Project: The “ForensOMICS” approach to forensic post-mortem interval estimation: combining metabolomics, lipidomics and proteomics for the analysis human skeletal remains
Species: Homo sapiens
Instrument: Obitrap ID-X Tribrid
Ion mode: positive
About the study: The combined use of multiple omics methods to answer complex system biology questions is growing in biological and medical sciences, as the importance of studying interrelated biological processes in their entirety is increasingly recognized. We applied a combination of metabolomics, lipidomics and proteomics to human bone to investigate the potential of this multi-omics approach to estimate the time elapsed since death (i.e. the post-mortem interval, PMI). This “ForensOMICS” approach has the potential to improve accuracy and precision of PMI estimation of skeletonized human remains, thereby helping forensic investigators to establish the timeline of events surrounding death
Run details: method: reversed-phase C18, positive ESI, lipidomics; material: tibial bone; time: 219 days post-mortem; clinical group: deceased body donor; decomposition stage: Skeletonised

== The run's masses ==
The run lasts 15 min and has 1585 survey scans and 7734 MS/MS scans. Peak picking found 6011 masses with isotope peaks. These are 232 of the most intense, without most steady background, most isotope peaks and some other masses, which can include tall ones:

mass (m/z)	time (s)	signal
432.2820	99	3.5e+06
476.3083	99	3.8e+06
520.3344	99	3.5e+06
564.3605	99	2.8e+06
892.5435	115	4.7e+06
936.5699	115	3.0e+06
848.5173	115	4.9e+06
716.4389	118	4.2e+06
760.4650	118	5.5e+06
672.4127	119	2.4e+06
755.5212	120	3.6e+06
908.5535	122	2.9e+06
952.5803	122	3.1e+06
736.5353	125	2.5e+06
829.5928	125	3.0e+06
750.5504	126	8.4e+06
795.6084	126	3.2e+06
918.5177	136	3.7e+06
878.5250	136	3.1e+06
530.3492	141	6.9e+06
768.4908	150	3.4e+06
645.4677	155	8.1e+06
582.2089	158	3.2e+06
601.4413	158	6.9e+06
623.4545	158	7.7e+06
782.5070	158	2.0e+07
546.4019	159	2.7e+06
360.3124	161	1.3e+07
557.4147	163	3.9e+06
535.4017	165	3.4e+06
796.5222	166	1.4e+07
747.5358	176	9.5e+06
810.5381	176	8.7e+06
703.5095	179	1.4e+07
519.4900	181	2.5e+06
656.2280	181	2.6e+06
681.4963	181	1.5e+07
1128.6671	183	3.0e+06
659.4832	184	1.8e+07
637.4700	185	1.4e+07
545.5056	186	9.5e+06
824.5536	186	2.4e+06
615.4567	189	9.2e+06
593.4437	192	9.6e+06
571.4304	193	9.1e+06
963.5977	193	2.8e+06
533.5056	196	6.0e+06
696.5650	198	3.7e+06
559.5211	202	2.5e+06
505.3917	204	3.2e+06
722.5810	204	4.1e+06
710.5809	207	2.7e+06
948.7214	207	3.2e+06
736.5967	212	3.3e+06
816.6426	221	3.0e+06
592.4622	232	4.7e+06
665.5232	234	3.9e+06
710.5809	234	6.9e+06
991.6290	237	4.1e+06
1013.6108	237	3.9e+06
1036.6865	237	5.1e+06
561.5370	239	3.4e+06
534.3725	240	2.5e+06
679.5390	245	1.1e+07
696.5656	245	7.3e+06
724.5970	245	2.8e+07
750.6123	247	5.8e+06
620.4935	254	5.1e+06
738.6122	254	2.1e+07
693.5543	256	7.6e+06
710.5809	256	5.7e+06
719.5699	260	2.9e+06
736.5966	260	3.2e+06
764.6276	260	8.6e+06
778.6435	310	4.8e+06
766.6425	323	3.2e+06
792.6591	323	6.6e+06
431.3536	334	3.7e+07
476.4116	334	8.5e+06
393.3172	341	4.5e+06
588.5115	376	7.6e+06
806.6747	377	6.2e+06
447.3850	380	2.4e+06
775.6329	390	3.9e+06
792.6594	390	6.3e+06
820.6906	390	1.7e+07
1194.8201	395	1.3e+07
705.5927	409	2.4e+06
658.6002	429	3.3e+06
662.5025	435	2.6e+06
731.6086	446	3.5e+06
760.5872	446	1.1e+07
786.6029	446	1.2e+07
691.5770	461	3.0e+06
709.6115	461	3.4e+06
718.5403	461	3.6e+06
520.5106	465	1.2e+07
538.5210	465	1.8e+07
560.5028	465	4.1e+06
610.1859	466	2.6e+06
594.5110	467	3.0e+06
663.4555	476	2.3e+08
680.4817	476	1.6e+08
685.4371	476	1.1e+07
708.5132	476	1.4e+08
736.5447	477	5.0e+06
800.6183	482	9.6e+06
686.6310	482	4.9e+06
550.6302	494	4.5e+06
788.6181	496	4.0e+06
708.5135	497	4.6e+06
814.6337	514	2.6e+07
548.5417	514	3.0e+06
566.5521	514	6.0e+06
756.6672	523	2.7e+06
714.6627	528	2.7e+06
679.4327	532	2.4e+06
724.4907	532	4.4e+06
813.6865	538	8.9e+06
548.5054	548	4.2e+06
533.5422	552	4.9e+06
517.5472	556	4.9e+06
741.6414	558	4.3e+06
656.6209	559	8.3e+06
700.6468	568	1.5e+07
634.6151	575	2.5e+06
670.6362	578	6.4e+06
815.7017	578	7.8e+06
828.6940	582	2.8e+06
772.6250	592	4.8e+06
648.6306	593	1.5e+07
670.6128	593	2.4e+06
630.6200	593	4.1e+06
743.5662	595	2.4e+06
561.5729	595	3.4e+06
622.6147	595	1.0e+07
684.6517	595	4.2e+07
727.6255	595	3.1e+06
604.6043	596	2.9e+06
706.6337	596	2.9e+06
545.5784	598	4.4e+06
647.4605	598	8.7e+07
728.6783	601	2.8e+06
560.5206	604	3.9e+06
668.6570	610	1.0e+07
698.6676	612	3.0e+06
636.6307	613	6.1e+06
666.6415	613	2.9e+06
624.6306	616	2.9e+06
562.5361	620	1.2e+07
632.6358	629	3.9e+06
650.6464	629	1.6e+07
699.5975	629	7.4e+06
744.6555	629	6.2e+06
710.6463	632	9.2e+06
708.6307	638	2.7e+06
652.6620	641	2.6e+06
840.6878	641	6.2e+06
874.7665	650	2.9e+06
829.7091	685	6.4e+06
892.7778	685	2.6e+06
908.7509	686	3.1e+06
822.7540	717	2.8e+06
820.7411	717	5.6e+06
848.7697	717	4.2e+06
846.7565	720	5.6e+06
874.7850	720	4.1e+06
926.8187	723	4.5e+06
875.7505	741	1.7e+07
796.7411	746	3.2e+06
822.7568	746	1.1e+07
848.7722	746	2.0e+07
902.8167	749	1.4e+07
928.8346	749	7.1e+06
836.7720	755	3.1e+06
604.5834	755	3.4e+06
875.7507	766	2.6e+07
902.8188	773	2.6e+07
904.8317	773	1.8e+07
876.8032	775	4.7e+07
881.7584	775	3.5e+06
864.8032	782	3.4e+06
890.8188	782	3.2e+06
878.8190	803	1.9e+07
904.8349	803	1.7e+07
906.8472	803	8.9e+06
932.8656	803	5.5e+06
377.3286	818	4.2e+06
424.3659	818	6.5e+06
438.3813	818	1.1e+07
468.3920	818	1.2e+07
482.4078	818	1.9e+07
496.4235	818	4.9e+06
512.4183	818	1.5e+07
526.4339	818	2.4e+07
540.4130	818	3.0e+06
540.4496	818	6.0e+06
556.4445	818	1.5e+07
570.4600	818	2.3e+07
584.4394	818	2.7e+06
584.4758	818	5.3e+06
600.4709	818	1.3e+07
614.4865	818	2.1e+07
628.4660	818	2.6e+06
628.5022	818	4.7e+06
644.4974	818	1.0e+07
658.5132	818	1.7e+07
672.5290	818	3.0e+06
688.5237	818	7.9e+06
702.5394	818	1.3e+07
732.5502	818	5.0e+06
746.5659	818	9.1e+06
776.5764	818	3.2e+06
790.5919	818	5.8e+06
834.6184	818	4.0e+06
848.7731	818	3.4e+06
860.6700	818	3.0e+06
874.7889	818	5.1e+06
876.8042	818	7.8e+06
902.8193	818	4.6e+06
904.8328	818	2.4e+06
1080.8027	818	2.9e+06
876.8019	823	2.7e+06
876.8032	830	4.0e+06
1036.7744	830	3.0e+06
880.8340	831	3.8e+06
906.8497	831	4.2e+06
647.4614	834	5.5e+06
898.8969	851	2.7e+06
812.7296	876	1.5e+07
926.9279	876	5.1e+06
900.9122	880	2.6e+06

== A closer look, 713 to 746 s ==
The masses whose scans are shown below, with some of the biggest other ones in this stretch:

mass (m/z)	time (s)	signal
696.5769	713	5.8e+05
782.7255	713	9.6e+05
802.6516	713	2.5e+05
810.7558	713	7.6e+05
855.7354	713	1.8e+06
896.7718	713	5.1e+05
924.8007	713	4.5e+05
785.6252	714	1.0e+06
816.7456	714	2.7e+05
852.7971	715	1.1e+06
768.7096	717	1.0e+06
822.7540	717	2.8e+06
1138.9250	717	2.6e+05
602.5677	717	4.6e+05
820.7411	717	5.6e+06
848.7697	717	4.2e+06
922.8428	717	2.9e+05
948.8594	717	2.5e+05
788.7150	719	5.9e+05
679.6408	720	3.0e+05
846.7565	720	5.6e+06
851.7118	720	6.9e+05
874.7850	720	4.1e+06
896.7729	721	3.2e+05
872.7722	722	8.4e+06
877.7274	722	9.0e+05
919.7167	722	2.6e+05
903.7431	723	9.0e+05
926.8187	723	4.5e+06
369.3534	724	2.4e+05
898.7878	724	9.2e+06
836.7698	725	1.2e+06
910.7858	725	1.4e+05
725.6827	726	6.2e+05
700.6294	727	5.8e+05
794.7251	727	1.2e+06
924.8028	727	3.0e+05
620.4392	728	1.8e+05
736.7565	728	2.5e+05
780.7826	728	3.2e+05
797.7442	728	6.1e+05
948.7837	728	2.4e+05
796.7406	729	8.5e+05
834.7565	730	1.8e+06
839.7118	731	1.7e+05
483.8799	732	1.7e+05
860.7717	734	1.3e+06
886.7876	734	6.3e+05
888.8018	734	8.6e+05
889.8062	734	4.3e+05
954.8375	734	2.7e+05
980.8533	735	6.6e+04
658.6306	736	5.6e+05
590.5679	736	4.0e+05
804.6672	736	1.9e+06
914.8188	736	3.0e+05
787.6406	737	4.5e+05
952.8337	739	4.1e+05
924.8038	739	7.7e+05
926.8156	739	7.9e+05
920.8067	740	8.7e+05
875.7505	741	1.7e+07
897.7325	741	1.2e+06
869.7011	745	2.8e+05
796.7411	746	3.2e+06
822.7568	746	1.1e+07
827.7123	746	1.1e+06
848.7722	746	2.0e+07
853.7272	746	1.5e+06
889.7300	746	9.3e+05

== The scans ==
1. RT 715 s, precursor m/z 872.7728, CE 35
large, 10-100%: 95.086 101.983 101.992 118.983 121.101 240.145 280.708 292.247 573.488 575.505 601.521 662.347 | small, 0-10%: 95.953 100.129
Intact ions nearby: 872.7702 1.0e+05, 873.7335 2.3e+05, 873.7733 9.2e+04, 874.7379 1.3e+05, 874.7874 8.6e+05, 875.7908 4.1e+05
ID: [M+NH4]+ of TG 52:4, C55H98O6 (rule-based lipid annotation).

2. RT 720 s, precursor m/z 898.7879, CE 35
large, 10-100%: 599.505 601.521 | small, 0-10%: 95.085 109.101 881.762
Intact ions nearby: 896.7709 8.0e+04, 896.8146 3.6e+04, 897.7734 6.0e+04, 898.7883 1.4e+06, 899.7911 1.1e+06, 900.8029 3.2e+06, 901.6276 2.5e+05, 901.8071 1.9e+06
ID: Fragment formulas: 601.521 C39H69O4+, 599.505 C39H67O4+, 95.085 C7H11+. triacylglycerol; TG 54:5; C57H100O6; [M+NH4]+.

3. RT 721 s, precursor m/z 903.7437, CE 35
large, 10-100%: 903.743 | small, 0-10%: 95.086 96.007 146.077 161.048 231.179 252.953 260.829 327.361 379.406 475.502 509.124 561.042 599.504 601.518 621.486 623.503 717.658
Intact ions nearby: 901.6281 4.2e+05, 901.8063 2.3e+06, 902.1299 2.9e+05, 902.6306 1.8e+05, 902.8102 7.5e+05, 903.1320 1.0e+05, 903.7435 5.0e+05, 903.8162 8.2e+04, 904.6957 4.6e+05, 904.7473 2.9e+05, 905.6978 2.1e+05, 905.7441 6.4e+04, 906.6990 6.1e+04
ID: Appears at about the same time as scan 2, and the two masses fit one molecule, C57H100O6, as [M+NH4]+ there and [M+Na]+ here. That would make the ion C57H100NaO6+.

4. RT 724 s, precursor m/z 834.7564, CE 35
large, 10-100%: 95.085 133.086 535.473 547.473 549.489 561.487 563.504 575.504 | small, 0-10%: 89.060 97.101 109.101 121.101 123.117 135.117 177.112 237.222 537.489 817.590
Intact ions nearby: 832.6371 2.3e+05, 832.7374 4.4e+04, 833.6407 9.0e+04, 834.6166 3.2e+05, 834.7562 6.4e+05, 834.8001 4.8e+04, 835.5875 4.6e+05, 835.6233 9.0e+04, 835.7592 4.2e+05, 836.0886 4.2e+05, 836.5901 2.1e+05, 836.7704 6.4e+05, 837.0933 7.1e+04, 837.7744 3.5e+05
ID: Assigned product ions: 563.504 C36H67O4+, 535.473 C34H63O4+. Lipid: TG 49:2 (C52H96O6, [M+NH4]+).

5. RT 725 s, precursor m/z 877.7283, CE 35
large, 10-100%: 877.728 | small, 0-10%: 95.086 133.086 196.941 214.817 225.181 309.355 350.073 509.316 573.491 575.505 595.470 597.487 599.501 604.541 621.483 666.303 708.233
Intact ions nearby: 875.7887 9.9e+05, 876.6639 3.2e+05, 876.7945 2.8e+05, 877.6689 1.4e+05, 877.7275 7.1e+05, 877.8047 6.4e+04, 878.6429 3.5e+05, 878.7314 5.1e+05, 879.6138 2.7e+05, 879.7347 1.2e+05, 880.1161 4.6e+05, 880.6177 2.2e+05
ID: Elutes with scan 1, and together they fit one molecule, C55H98O6, as [M+NH4]+ there and [M+Na]+ here. That would make the ion C55H98NaO6+.

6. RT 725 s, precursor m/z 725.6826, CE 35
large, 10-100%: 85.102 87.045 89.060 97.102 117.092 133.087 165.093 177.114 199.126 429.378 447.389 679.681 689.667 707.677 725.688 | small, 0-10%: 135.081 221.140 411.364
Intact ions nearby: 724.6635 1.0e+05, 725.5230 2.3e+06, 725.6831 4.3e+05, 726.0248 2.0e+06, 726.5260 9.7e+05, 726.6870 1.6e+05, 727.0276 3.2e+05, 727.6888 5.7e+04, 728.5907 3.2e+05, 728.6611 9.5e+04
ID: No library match. No formula scored well. The spectrum may be mixed.

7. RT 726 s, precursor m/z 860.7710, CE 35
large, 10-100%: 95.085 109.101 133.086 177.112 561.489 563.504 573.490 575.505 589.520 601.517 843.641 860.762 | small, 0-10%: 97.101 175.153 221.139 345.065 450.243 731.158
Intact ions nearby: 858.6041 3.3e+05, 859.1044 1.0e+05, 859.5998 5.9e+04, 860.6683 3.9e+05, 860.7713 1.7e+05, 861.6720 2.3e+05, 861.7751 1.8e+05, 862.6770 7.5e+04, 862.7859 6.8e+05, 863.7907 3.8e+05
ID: Likely formula C54H98O6 ([M+NH4]+, ion C54H102NO6+). (p = 0.96)

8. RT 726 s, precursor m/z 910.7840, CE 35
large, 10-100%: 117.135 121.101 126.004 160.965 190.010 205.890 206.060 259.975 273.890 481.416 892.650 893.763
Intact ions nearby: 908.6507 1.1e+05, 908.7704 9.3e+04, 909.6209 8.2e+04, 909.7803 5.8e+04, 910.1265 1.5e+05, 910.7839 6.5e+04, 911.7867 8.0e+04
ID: Best ion formula, uncertain: C58H104NO6+. A better scan would help confirm this.

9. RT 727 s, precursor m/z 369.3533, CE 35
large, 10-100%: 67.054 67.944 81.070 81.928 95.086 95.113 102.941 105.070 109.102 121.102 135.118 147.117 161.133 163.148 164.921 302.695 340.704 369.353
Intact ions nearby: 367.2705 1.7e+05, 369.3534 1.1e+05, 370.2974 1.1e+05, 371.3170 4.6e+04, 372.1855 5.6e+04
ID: [M+H-2H2O]+ of C27H48O2; a weak lead is 5-beta-cholestan-3-beta,6-beta-diol, CC(C)CCCC(C)C1CCC2C3CC(O)C4CC(O)CCC4(C)C3CCC12C or something close to it. (p = 0.65) Likely class: Steroids and steroid derivatives. A better scan would help confirm this.

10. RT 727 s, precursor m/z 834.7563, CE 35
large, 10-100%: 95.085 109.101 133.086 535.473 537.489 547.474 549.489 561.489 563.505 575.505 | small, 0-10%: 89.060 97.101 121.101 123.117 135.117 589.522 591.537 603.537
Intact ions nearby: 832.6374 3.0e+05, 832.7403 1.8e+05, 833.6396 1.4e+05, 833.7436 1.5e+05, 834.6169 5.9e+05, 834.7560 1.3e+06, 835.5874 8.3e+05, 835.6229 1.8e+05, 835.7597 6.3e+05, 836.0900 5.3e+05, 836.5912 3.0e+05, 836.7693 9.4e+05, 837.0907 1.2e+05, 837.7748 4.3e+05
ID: Fragments: 575.505 C37H67O4+, 563.505 C36H67O4+, 561.489 C36H65O4+, 549.489 C35H65O4+, 537.489 C34H65O4+, 535.473 C34H63O4+. [M+NH4]+ of TG 49:2, C52H96O6 (rule-based lipid annotation).

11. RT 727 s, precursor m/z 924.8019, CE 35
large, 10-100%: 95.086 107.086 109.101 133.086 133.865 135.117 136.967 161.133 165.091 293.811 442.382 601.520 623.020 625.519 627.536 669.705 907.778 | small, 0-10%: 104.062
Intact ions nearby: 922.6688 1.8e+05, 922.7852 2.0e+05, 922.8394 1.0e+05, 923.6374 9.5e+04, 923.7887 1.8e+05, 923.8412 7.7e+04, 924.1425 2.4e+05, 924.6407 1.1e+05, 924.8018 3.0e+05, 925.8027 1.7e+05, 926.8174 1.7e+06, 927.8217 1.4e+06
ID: Lipid: TG 56:6 (C59H102O6, [M+NH4]+).

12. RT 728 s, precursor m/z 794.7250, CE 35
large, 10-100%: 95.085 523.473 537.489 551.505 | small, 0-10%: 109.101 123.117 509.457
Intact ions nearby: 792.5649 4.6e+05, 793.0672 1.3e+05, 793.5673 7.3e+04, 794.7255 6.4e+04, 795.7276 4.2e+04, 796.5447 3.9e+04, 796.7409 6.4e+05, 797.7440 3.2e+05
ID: Peaks explained: 537.489 C34H65O4+, 523.473 C33H63O4+. Best ion formula, uncertain: C49H96NO6+.

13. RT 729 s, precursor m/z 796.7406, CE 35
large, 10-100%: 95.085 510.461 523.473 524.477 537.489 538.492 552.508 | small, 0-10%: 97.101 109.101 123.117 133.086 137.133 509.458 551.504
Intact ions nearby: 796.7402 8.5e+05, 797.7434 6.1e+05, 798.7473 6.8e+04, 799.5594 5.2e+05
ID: Lipid: TG 46:0 (C49H94O6, [M+NH4]+).

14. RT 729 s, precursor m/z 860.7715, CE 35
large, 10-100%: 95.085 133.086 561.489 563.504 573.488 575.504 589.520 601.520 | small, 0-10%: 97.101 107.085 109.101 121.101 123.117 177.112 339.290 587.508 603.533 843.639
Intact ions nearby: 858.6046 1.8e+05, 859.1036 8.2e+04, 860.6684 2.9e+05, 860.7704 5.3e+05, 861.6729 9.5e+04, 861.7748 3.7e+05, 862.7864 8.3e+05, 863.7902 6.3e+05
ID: Level 3: TG 51:3 | C54H98O6 | [M+NH4]+. Sum composition; the individual chains are not resolved.

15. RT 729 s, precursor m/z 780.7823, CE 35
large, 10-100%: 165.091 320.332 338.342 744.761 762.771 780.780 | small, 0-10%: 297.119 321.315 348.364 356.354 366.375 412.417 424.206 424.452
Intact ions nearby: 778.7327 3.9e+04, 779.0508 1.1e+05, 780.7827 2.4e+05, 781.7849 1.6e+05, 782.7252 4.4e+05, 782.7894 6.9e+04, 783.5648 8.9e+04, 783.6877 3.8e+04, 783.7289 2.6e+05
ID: Assigned product ions: 762.771 C50H100NO3+, 744.761 C50H98NO2+, 366.375 C24H48NO+, 338.342 C22H44NO+, 320.332 C22H42N+, 165.091 C10H13O2+. A weak lead: Cer 50:0;O3, C50H101NO4, [M+H]+. (p = 0.56)

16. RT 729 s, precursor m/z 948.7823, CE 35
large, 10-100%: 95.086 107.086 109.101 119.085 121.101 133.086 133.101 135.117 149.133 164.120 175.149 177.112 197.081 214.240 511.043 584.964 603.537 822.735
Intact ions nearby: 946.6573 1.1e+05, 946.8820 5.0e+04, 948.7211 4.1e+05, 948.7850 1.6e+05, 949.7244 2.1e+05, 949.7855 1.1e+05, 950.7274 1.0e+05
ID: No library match. No formula scored well. By mass alone: 135.117 C10H15+, 121.101 C9H13+, 109.101 C8H13+, 107.086 C8H11+, 95.086 C7H11+. The spectrum may be mixed.

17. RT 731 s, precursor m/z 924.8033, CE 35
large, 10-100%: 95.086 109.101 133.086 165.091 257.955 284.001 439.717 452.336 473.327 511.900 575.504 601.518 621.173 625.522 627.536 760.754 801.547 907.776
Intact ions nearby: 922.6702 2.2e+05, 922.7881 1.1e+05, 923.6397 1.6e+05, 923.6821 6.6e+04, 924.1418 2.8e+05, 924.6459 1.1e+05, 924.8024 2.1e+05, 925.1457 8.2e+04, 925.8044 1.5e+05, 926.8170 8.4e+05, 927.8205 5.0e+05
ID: Peaks explained: 627.536 C41H71O4+, 625.522 C41H69O4+, 601.518 C39H69O4+, 109.101 C8H13+. Ion formula C59H106NO6+; adduct and structure open. (p = 1.00) Likely class: Glycerolipids.

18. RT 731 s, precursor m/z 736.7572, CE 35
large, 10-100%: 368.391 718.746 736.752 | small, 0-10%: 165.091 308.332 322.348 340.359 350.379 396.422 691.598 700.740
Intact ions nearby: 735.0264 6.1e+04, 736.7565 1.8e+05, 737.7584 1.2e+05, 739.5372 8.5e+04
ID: Likely formula C48H97NO3 ([M+H]+, ion C48H98NO3+). (p = 0.97) Likely class: Sphingolipids.

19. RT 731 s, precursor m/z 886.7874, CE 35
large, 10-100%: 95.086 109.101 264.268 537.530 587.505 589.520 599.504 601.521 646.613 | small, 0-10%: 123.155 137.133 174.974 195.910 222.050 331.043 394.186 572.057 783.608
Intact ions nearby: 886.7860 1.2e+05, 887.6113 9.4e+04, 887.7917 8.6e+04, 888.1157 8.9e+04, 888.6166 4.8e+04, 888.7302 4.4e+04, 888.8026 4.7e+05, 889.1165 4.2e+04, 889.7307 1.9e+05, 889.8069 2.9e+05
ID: triacylglycerol; TG 53:4; C56H100O6; [M+NH4]+.

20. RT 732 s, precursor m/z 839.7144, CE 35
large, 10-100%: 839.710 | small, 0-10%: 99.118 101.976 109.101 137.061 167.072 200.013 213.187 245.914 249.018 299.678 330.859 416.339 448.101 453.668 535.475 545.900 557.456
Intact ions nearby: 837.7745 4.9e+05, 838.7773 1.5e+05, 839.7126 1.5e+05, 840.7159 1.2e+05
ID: Elutes with scan 4, and the two masses fit one molecule, C52H96O6, as [M+NH4]+ there and [M+Na]+ here. So this ion is probably C52H96NaO6+.

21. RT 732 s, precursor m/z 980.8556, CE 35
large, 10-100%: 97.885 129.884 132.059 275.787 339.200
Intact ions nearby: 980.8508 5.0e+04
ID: Best ion formula, uncertain: C63H112NO6+. The selected precursor is its M+2 isotope peak.

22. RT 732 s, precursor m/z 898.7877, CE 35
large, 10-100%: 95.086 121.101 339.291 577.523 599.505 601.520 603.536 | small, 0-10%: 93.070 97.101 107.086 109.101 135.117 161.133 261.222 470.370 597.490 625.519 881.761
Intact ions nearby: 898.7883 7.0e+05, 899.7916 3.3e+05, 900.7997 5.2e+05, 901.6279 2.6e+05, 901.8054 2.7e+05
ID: Lipid: TG 54:5 (C57H100O6, [M+NH4]+).

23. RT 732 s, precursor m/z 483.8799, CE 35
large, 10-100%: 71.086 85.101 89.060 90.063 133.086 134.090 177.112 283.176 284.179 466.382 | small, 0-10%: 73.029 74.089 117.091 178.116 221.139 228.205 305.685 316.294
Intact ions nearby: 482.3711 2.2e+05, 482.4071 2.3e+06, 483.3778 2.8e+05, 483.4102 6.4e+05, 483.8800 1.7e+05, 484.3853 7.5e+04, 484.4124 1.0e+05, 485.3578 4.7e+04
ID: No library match. No formula scored well. By mass alone: 117.091 C6H13O2+, 89.060 C4H9O2+, 85.101 C6H13+, 73.029 C3H5O2+, 71.086 C5H11+. Often a marker: 89.060 (polyethylene glycol unit); isomers are possible. The spectrum may be mixed.

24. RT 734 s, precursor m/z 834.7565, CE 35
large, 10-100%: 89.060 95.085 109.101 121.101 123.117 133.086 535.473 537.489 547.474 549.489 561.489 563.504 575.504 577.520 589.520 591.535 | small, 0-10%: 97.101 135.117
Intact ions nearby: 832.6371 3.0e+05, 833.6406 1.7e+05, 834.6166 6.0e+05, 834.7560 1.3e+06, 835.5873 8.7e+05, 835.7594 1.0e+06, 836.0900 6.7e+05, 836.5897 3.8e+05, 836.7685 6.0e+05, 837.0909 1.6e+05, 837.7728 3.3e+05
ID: triacylglycerol; TG 49:2; C52H96O6; [M+NH4]+.

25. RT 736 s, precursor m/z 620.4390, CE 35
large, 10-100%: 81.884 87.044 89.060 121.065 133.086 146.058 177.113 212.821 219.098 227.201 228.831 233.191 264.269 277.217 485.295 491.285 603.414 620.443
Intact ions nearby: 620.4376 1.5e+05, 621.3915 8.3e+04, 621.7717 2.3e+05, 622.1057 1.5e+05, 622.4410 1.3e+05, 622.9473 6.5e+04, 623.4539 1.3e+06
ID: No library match. No formula scored well. By mass alone: 121.065 C8H9O+, 89.060 C4H9O2+, 87.044 C4H7O2+. Often a marker: 89.060 (polyethylene glycol unit); isomers are possible.

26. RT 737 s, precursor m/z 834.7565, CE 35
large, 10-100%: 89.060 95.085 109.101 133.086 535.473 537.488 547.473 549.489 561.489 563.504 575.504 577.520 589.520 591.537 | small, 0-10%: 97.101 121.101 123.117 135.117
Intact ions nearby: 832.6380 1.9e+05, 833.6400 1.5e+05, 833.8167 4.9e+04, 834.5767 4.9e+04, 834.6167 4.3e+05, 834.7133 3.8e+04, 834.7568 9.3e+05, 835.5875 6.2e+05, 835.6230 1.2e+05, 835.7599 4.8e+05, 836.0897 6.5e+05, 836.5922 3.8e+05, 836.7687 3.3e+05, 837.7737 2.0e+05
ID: Lipid: TG 49:2 (C52H96O6, [M+NH4]+).

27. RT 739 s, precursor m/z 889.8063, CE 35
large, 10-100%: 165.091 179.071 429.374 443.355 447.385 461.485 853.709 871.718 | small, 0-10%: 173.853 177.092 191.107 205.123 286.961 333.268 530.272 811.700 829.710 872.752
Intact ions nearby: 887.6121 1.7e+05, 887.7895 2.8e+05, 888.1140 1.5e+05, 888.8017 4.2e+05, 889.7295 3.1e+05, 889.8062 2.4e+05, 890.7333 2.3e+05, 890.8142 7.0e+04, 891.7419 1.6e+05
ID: Best ion formula, uncertain: C56H106NO6+. The spectrum may be mixed.

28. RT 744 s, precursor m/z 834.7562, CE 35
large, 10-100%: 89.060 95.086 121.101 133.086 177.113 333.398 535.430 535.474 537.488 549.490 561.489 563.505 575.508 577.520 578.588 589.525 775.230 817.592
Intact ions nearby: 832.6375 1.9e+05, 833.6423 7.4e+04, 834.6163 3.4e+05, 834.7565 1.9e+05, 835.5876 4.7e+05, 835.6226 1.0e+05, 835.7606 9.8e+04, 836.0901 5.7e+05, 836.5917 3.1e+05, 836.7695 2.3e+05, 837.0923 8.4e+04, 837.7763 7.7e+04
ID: Ion formula C52H100NO6+; adduct and structure open. (p = 1.00) Likely class: Glycerolipids.

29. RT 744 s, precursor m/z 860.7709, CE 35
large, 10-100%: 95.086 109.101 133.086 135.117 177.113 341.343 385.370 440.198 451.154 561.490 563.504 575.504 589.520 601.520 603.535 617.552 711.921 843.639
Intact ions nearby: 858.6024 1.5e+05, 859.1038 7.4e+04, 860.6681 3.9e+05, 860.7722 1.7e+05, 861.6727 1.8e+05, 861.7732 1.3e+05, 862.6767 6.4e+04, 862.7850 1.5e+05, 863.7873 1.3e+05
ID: Ion formula C54H102NO6+; adduct and structure open. (p = 0.99) Likely class: Glycerolipids.

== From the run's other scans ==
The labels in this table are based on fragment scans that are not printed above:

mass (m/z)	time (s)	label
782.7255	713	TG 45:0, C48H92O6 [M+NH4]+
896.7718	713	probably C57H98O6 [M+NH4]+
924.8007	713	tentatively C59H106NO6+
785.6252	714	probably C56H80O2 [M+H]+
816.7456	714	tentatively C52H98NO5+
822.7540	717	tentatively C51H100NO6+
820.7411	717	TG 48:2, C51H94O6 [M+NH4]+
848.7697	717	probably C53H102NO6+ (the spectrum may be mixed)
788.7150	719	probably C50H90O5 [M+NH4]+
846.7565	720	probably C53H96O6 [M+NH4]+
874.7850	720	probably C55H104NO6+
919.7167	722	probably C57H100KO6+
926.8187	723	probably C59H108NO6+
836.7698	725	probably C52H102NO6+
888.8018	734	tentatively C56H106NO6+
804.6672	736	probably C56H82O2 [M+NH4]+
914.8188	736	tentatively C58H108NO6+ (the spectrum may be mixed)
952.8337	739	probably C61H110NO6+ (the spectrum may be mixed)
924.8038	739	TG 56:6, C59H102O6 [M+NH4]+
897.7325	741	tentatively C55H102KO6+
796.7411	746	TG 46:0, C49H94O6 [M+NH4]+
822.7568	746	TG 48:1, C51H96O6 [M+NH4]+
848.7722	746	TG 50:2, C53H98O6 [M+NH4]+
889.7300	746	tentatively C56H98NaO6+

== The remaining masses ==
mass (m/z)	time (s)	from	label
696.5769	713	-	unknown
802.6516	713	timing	probably [M+NH4]+ of the molecule that gives 785.6252 (C56H80O2)
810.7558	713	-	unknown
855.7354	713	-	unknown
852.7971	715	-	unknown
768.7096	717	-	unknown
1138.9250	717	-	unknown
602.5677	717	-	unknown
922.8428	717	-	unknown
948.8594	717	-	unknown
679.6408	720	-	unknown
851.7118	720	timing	probably [M+Na]+ of the molecule that gives 846.7565 (C53H96O6)
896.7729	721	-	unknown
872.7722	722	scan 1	TG 52:4, C55H98O6 [M+NH4]+
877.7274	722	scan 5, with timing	probably [M+Na]+ of the molecule that gives 872.7722 (TG 52:4)
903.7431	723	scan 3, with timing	probably [M+Na]+ of the molecule that gives 898.7878 (TG 54:5)
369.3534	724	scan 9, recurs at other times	tentatively 5-beta-cholestan-3-beta,6-beta-diol or an isomer, C27H48O2 [M+H-2H2O]+ (perhaps background, or a peak's tail)
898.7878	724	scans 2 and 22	TG 54:5, C57H100O6 [M+NH4]+
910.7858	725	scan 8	tentatively C58H104NO6+
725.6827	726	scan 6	unknown
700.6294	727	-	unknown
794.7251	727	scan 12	tentatively C49H96NO6+
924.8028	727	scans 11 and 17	TG 56:6, C59H102O6 [M+NH4]+
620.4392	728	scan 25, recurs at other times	unknown (perhaps background, or a peak's tail)
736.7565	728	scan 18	probably C48H97NO3 [M+H]+
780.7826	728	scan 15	tentatively Cer 50:0;O3, C50H101NO4 [M+H]+
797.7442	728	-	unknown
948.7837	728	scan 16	unknown
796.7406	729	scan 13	TG 46:0, C49H94O6 [M+NH4]+
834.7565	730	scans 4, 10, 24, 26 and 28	TG 49:2, C52H96O6 [M+NH4]+
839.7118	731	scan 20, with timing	probably [M+Na]+ of the molecule that gives 834.7565 (TG 49:2)
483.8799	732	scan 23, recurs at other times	unknown (perhaps background, or a peak's tail)
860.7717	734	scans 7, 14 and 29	TG 51:3, C54H98O6 [M+NH4]+
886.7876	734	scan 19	TG 53:4, C56H100O6 [M+NH4]+
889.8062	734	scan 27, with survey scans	probably an isotope peak of 888.8018
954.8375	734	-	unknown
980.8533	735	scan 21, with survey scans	probably an isotope peak of 978.8507
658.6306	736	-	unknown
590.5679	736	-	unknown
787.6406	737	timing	probably [M+H]+ of the molecule that gives 804.6672 (C56H82O2)
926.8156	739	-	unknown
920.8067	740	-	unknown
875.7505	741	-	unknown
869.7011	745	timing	probably [M+K]+ of the molecule that gives 848.7722 (TG 50:2)
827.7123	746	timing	probably [M+Na]+ of the molecule that gives 822.7568 (TG 48:1)
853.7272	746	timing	probably [M+Na]+ of the molecule that gives 848.7722 (TG 50:2)

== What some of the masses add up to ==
- At 714 s, 2 masses probably come from one molecule, C56H80O2: 785.6252 [M+H]+ and 802.6516 [M+NH4]+.
- At 720 s, 2 masses probably come from one molecule, C53H96O6: 846.7565 [M+NH4]+ and 851.7118 [M+Na]+.
- At 722 s, 2 masses probably come from one molecule, TG 52:4 (C55H98O6): 872.7722 [M+NH4]+ and 877.7274 [M+Na]+.
- At 724 s, 2 masses probably come from one molecule, TG 54:5 (C57H100O6): 898.7878 [M+NH4]+ and 903.7431 [M+Na]+.
- At 730 s, 2 masses probably come from one molecule, TG 49:2 (C52H96O6): 834.7565 [M+NH4]+ and 839.7118 [M+Na]+.
- At 736 s, 2 masses probably come from one molecule, C56H82O2: 804.6672 [M+NH4]+ and 787.6406 [M+H]+.
- At 746 s, 3 masses probably come from one molecule, TG 50:2 (C53H98O6): 848.7722 [M+NH4]+, 853.7272 [M+Na]+ and 869.7011 [M+K]+.
- At 746 s, 2 masses probably come from one molecule, TG 48:1 (C51H96O6): 822.7568 [M+NH4]+ and 827.7123 [M+Na]+.